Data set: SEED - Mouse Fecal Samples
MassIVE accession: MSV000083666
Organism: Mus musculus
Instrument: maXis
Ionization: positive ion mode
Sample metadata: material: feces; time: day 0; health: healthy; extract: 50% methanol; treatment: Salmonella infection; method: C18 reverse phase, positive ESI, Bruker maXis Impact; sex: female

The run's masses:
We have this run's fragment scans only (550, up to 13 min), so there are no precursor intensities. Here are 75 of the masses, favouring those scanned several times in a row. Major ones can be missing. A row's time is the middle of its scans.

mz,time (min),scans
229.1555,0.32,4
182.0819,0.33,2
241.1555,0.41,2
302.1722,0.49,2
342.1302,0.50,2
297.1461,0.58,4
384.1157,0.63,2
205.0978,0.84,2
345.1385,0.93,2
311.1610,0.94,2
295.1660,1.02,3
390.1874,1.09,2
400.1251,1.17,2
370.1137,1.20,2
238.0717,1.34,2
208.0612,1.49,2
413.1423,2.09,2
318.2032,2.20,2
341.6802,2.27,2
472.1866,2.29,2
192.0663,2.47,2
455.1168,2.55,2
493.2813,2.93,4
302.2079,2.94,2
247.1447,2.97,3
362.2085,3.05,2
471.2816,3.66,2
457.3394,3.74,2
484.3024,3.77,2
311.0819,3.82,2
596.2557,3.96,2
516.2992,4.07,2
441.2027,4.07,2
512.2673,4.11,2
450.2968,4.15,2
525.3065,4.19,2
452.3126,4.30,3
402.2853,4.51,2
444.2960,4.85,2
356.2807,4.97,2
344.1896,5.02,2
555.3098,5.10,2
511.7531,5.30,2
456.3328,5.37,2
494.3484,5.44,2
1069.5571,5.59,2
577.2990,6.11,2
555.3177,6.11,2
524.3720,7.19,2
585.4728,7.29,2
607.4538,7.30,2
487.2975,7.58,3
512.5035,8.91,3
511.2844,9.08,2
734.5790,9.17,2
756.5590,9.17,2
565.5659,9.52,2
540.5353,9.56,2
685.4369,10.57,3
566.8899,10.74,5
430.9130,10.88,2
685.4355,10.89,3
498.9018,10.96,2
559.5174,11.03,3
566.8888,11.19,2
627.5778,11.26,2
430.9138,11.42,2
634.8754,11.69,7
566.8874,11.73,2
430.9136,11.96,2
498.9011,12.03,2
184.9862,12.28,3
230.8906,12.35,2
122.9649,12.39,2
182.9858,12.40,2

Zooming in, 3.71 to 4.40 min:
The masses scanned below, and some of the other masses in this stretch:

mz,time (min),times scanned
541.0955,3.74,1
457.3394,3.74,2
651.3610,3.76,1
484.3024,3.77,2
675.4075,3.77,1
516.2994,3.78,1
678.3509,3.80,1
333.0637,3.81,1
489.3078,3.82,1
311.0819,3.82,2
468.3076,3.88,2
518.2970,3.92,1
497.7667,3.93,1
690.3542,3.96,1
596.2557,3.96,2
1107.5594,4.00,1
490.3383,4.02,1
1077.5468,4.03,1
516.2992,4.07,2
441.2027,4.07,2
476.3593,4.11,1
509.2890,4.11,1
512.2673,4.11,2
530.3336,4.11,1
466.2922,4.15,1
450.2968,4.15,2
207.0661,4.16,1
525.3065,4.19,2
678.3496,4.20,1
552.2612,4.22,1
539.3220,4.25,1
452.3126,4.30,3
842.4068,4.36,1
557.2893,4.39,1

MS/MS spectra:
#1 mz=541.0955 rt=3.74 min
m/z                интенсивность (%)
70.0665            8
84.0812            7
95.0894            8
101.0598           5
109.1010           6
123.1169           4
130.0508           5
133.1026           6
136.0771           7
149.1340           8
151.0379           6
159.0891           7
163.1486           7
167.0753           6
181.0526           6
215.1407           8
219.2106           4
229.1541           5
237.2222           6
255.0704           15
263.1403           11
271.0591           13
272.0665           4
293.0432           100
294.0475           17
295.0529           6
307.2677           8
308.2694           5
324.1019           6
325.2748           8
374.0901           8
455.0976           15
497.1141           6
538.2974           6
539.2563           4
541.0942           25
Composition C24H22NaO13+; not identified further. This ion alone may not settle the call. Estimated probability 0.94.
Peak assignments:
  101.0598 C5H9O2+
  109.1010 C8H13+
  123.1169 C9H15+
  133.1026 C10H13+
  151.0379 C6H8NaO3+
  271.0591 C13H12NaO5+
  293.0432 C15H10NaO5+
  455.0976 C21H20NaO10+ (loss of C3H2O3)
  541.0942 C24H22NaO13+ precursor

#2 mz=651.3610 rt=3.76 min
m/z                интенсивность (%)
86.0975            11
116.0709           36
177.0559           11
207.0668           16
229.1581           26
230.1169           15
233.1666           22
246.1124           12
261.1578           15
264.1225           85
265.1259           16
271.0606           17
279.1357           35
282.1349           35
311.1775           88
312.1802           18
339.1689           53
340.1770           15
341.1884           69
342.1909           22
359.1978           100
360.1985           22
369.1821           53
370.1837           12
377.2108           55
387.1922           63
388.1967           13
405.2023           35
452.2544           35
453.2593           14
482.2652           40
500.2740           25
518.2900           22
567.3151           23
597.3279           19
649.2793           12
C32H51N4O10+; most likely C32H50N4O10 as [M+H]+. No structure assigned. Estimated probability 0.93. Class: Carboxylic acids and derivatives.
Peak assignments:
  86.0975 C5H12N+
  116.0709 C5H10NO2+
  177.0559 C10H9O3+
  229.1581 C14H19N3+•
  233.1666 C14H21N2O+
  261.1578 C10H21N4O4+
  271.0606 C15H11O5+
  279.1357 C14H19N2O4+
  282.1349 C14H20NO5+
  311.1775 C19H23N2O2+
  340.1770 C17H26NO6+
  341.1884 C20H25N2O3+
  359.1978 C20H27N2O4+
  369.1821 C21H25N2O4+
  377.2108 C20H29N2O5+
  387.1922 C21H27N2O5+
  482.2652 C24H38N2O8+•
  500.2740 C24H40N2O9+•
  518.2900 C27H40N3O7+ (loss of C5H11NO3)
  567.3151 C28H45N3O9+•
  597.3279 C29H47N3O10+•
Chance of each structure for C32H50N4O10 [M+H]+:
  CC(C)CC(NC(=O)C(Cc1ccccc1)NCC(=O)C(O)C(O)C(O)CO)C(=O)NC(CC(C)C)C(=O)N1CCCC1C(=O)O (in silico): 0.18
  not listed: 0.82

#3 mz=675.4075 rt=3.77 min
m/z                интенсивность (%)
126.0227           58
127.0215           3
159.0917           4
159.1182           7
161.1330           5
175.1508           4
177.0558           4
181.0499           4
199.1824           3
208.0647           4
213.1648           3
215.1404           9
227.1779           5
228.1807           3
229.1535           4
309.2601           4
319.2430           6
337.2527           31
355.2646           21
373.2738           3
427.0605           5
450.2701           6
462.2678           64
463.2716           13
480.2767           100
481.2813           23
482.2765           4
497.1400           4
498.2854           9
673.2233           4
Tentative composition C34H55N6O8+. A better scan would help confirm this. Estimated probability 0.63.
Peak assignments:
  159.1182 C12H15+
  161.1330 C12H17+
  177.0558 C10H9O3+
  215.1404 C10H19N2O3+
  227.1779 C12H23N2O2+
  309.2601 C23H33+
  319.2430 C24H31+
  480.2767 C29H38NO5+ (loss of C5H17N5O3)

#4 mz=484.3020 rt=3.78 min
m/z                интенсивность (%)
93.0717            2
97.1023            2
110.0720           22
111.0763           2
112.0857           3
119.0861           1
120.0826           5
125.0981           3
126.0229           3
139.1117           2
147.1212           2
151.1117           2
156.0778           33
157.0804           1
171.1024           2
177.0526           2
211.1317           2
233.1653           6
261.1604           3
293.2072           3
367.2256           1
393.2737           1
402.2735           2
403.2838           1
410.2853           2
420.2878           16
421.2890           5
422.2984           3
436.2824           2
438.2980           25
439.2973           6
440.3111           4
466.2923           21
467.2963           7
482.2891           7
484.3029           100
Tentative composition C24H42N3O7+. A better scan would help confirm this. Estimated probability 0.65.
Peak assignments:
  97.1023 C7H13+
  110.0720 C5H8N3+
  119.0861 C9H11+
  139.1117 C9H15O+
  156.0778 C6H10N3O2+
  171.1024 C9H15O3+
  177.0526 C5H9N2O5+
  233.1653 C14H21N2O+
  261.1604 C15H21N2O2+
  293.2072 C13H29N2O5+ (loss of C11H13NO2)
  367.2256 C19H31N2O5+ (loss of C5H11NO2)
  403.2838 C20H39N2O6+ (loss of C4H3NO)
  420.2878 C23H38N3O4+ (loss of CH2O2 + H2O)
  436.2824 C23H38N3O5+ (loss of CH4O2)
  438.2980 C23H40N3O5+ (loss of CH2O2)
  466.2923 C24H40N3O6+ (loss of H2O)
  484.3029 C24H42N3O7+ precursor

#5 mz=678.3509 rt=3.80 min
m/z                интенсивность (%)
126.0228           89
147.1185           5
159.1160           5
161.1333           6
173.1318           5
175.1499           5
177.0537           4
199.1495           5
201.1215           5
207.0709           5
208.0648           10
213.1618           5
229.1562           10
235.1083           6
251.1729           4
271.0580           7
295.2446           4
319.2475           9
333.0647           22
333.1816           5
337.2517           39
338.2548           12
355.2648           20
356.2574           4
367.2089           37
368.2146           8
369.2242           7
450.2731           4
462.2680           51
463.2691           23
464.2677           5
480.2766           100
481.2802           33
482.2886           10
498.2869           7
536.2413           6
C32H56NO12S+; most likely C32H55NO12S as [M+H]+. No structure assigned. Estimated probability 0.94.
Peak assignments:
  126.0228 C2H8NO3S+
  147.1185 C11H15+
  161.1333 C12H17+
  175.1499 C13H19+
  199.1495 C15H19+
  207.0709 C8H15O4S+
  208.0648 C7H14NO4S+
  271.0580 C19H11S+
  295.2446 C22H31+
  319.2475 C21H35S+
  333.0647 C13H17O8S+
  355.2648 C24H35O2+
  369.2242 C27H29O+
  450.2731 C21H40NO9+
  480.2766 C29H38NO5+
  498.2869 C29H40NO6+

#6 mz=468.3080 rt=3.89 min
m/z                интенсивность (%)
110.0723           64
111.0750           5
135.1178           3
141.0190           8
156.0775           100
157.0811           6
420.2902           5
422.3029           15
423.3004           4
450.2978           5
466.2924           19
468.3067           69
C24H42N3O6+; most likely C24H41N3O6 as [M+H]+. No structure assigned. Estimated probability 0.92. Class: Carboxylic acids and derivatives.
Peak assignments:
  110.0723 C5H8N3+
  141.0190 C6H5O4+
  156.0775 C6H10N3O2+
  420.2902 C23H38N3O4+ (loss of CH4O2)
  422.3029 C23H40N3O4+ (loss of CH2O2)
  450.2978 C24H40N3O5+ (loss of H2O)
  468.3067 C24H42N3O6+ precursor

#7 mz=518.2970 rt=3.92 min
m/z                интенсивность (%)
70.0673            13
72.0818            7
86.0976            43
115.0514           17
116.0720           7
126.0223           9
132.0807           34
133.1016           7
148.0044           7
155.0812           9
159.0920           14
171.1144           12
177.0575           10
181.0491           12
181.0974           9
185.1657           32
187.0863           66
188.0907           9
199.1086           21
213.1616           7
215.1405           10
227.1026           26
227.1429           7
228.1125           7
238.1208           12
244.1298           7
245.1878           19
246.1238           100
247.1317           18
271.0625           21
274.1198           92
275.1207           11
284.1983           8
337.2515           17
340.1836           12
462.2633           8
C26H40N5O6+; most likely C26H39N5O6 as [M+H]+. No structure assigned. Estimated probability 0.85. Class: Polypeptides. A better scan would help confirm this.
Peak assignments:
  72.0818 C4H10N+
  86.0976 C5H12N+
  115.0514 C4H7N2O2+
  116.0720 C5H10NO2+
  132.0807 C9H10N+
  133.1016 C10H13+
  159.0920 C10H11N2+
  171.1144 C8H15N2O2+
  177.0575 C13H7N+•
  181.0491 C7H7N3O3+•
  181.0974 C9H13N2O2+
  185.1657 C10H21N2O+
  187.0863 C9H9N5+•
  199.1086 C9H15N2O3+
  213.1616 C11H21N2O2+
  215.1405 C10H19N2O3+
  238.1208 C11H16N3O3+
  244.1298 C10H18N3O4+
  245.1878 C12H25N2O3+
  246.1238 C13H16N3O2+
  247.1317 C10H19N2O5+
  274.1198 C14H16N3O3+
  284.1983 C14H26N3O3+
  337.2515 C19H33N2O3+ (loss of C7H7N3O3)
  340.1836 C23H22N3+
  462.2633 C24H36N3O6+ (loss of C2H4N2)

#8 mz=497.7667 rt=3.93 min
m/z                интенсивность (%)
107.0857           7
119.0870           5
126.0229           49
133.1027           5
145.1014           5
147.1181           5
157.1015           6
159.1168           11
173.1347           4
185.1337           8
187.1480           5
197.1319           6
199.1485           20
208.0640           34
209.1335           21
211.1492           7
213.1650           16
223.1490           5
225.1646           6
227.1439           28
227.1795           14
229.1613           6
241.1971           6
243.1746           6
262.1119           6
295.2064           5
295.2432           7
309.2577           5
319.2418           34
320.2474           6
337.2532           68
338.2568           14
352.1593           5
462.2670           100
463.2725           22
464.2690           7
Fragments with one fitting formula: 157.1015 C12H13+, 147.1181 C11H15+, 133.1027 C10H13+, 119.0870 C9H11+, 107.0857 C8H11+.

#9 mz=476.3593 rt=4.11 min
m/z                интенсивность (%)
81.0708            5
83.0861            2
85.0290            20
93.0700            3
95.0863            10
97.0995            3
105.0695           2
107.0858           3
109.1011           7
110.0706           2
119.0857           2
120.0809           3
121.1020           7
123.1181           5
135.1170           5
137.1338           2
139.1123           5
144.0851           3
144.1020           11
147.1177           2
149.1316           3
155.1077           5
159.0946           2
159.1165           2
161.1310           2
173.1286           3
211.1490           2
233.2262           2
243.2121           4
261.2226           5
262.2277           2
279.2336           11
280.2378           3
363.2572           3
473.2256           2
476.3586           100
Tentative formulas, best first: C25H50NO7+ 0.55. If C25H50NO7+: assigned product ions: 363.2572 C22H35O4+, 261.2226 C18H29O+, 243.2121 C18H27+, 211.1490 C16H19+, 155.1077 C9H15O2+, 147.1177 C11H15+, 139.1123 C9H15O+, 137.1338 C10H17+, 135.1170 C10H15+, 123.1181 C9H15+, 121.1020 C9H13+, 119.0857 C9H11+, 109.1011 C8H13+, 107.0858 C8H11+, 105.0695 C8H9+, 95.0863 C7H11+, 93.0700 C7H9+, 85.0290 C4H5O2+, 83.0861 C6H11+, 81.0708 C6H9+.

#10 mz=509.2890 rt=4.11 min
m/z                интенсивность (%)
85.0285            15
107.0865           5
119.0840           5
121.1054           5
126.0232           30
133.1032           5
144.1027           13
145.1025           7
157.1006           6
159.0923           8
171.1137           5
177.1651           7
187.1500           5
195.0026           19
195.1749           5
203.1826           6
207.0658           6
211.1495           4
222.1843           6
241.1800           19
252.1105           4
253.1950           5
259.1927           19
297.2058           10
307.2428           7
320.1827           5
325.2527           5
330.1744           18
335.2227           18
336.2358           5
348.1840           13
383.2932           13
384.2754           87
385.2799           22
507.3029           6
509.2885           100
C23H45N2O8S+; most likely C23H44N2O8S as [M+H]+. No structure assigned. Estimated probability 0.83. Class: Fatty Acyls. A better scan would help confirm this.
Peak assignments:
  85.0285 C4H5O2+
  107.0865 C8H11+
  126.0232 C2H8NO3S+
  144.1027 C7H14NO2+
  145.1025 C11H13+
  159.0923 C10H11N2+
  171.1137 C8H15N2O2+
  177.1651 C13H21+
  187.1500 C14H19+
  195.1749 C13H23O+
  207.0658 C11H11O4+
  211.1495 C16H19+
  241.1800 C14H25O3+
  252.1105 C9H18NO7+
  253.1950 C19H25+
  259.1927 C14H27O4+
  307.2428 C15H35N2O2S+
  330.1744 C16H28NO4S+ (loss of C7H17NO4)
  335.2227 C20H31O4+
  336.2358 C20H34NOS+
  348.1840 C16H30NO5S+ (loss of C7H15NO3)
  383.2932 C21H39N2O4+ (loss of C2H6O4S)
  384.2754 C21H38NO5+ (loss of C2H7NO3S)
  509.2885 C23H45N2O8S+ precursor
Chance of each structure for C23H44N2O8S [M+H]+:
  C[N+](C)(C)CC(CC(=O)[O-])OC(=O)CCCCCCCCCCCCC(=O)NCCS(=O)(=O)O (in silico): 0.18
  not listed: 0.82

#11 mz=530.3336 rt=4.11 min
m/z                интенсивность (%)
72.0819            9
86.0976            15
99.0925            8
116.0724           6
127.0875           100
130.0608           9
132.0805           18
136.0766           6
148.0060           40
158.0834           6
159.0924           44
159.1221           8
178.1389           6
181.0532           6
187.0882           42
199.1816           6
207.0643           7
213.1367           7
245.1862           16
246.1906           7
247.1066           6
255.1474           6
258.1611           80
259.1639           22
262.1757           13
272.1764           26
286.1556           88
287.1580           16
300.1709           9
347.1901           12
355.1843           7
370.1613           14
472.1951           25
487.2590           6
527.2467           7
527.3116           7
Tentative composition C28H44N5O5+. This ion alone may not settle the call. Estimated probability 0.85.
Peak assignments:
  72.0819 C4H10N+
  86.0976 C5H12N+
  99.0925 C5H11N2+
  127.0875 C6H11N2O+
  132.0805 C9H10N+
  136.0766 C8H10NO+
  159.0924 C10H11N2+
  187.0882 C11H11N2O+
  199.1816 C11H23N2O+
  213.1367 C9H17N4O2+
  247.1066 C8H15N4O5+
  255.1474 C11H19N4O3+
  258.1611 C15H20N3O+
  272.1764 C16H22N3O+
  286.1556 C16H20N3O2+
  300.1709 C17H22N3O2+

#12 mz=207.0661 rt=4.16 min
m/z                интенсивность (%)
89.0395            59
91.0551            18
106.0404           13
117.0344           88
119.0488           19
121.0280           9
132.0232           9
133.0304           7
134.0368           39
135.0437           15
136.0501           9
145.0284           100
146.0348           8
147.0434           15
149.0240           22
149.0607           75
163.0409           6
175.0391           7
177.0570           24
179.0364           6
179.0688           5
Composition C11H11O4+; not identified further. Estimated probability 0.99.
Peak assignments:
  89.0395 C7H5+ (loss of C4H6O4)
  91.0551 C7H7+ (loss of C4H4O4)
  117.0344 C8H5O+ (loss of C3H6O3)
  134.0368 C8H6O2+•
  145.0284 C9H5O2+ (loss of C2H6O2)
  149.0240 C8H5O3+ (loss of C3H6O)
  149.0607 C9H9O2+ (loss of C2H2O2)
  175.0391 C10H7O3+ (loss of CH4O)

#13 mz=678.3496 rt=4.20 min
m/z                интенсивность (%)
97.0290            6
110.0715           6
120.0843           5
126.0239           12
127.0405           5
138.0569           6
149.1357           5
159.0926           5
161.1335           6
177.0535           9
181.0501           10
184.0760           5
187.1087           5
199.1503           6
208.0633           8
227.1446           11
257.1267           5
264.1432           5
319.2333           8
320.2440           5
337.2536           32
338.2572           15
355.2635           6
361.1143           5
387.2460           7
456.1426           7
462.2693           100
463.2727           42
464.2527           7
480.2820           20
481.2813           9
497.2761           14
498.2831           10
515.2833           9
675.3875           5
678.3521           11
Tentative composition C32H56NO12S+. A better scan would help confirm this. Estimated probability 0.67.
Peak assignments:
  97.0290 C5H5O2+
  120.0843 C5H14NS+
  127.0405 C6H7O3+
  161.1335 C12H17+
  181.0501 C9H9O4+
  184.0760 C12H10NO+
  199.1503 C15H19+
  227.1446 C16H19O+
  264.1432 C15H22NOS+
  319.2333 C17H35O3S+
  337.2536 C24H33O+
  355.2635 C24H35O2+
  464.2527 C21H38NO10+
  515.2833 C30H43O5S+
  678.3521 C32H56NO12S+ precursor
Chance of each structure for C32H55NO12S [M+H]+:
  CC(CCC(=O)NCCS(=O)(=O)O)C1CCC2C3C(O)CC4CC(OC5OC(CO)C(O)C(O)C5O)CCC4(C)C3CC(O)C12C: 0.27
  not listed: 0.73

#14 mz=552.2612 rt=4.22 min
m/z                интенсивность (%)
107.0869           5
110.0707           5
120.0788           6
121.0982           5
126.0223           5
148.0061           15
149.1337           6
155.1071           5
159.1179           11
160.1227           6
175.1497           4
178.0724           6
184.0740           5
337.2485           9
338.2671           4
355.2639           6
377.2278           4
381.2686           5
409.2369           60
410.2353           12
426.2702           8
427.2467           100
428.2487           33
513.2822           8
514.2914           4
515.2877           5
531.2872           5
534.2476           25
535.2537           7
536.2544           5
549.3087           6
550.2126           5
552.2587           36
C26H43NNaO8S+; most likely C26H43NO8S as [M+Na]+. No structure assigned. Estimated probability 0.91. Class: Steroids and steroid derivatives.
Peak assignments:
  107.0869 C8H11+
  120.0788 C6H11NNa+
  126.0223 C2H8NO3S+
  149.1337 C11H17+
  155.1071 C9H15O2+
  159.1179 C12H15+
  175.1497 C13H19+
  178.0724 C6H12NO5+
  338.2671 C18H37NNaO3+
  426.2702 C23H40NO4S+ (loss of C3H3NaO4)
  427.2467 C24H36NaO5+ (loss of C2H7NO3S)
  552.2587 C26H43NNaO8S+ precursor
Chance of each structure for C26H43NO8S [M+Na]+:
  CC(C=CC(=O)NCCS(=O)(=O)O)C1CCC2C3C(O)C(O)C4CC(O)CCC4(C)C3CC(O)C12C: 0.12
  not listed: 0.88

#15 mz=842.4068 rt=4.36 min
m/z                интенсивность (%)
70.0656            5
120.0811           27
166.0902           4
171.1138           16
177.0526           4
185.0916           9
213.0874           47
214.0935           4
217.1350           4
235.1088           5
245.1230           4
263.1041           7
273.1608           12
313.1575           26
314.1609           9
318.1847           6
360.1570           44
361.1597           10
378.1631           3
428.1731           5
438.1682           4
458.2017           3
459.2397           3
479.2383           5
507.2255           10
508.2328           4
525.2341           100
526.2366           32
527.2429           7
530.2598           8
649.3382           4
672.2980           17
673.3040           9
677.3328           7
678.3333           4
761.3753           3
Fragments with one fitting formula: 120.0811 C8H10N+, 70.0656 C4H8N+. Commonly read as 120.0811 (phenylalanine immonium), though other structures fit.

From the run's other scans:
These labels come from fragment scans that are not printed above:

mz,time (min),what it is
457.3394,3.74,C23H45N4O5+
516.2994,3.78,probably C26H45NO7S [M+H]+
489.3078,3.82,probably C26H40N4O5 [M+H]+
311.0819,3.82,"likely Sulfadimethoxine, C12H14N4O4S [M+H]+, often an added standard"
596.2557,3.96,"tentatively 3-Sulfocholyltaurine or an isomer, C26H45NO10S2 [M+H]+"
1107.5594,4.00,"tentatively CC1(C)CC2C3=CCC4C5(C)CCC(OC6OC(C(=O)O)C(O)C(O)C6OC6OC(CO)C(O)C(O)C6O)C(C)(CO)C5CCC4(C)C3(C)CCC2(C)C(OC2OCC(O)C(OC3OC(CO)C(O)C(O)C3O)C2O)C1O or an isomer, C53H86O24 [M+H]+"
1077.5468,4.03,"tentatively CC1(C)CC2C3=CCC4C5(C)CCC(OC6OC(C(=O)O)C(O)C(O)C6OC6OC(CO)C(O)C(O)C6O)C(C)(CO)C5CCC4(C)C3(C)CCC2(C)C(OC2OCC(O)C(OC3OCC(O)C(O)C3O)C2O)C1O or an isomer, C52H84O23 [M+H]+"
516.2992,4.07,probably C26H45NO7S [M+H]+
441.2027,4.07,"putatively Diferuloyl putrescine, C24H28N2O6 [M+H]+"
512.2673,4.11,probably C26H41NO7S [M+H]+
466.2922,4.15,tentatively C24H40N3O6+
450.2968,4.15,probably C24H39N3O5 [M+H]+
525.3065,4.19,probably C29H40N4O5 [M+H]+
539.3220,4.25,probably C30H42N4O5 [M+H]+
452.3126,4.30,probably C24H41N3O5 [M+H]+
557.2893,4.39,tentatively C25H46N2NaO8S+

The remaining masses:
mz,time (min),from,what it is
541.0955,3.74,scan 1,probably C24H22NaO13+
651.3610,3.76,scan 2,probably C32H50N4O10 [M+H]+
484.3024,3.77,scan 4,tentatively C24H42N3O7+
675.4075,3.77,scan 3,tentatively C34H55N6O8+
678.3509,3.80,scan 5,probably C32H55NO12S [M+H]+
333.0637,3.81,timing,"probably [M+Na]+ of the molecule that gives 311.0819 (likely Sulfadimethoxine), often an added standard"
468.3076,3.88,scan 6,probably C24H41N3O6 [M+H]+
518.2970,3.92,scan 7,probably C26H39N5O6 [M+H]+
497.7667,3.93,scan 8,unlabelled
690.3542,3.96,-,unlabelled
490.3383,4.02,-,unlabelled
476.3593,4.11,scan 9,unlabelled
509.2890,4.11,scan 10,probably C23H44N2O8S [M+H]+
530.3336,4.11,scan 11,tentatively C28H44N5O5+
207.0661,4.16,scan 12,C11H11O4+
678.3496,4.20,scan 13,tentatively C32H56NO12S+
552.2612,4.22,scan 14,probably C26H43NO8S [M+Na]+
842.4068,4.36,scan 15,unlabelled

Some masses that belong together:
- At 3.82 min, 2 masses probably come from one molecule, likely Sulfadimethoxine (C12H14N4O4S), often an added standard: 311.0819 [M+H]+ and 333.0637 [M+Na]+.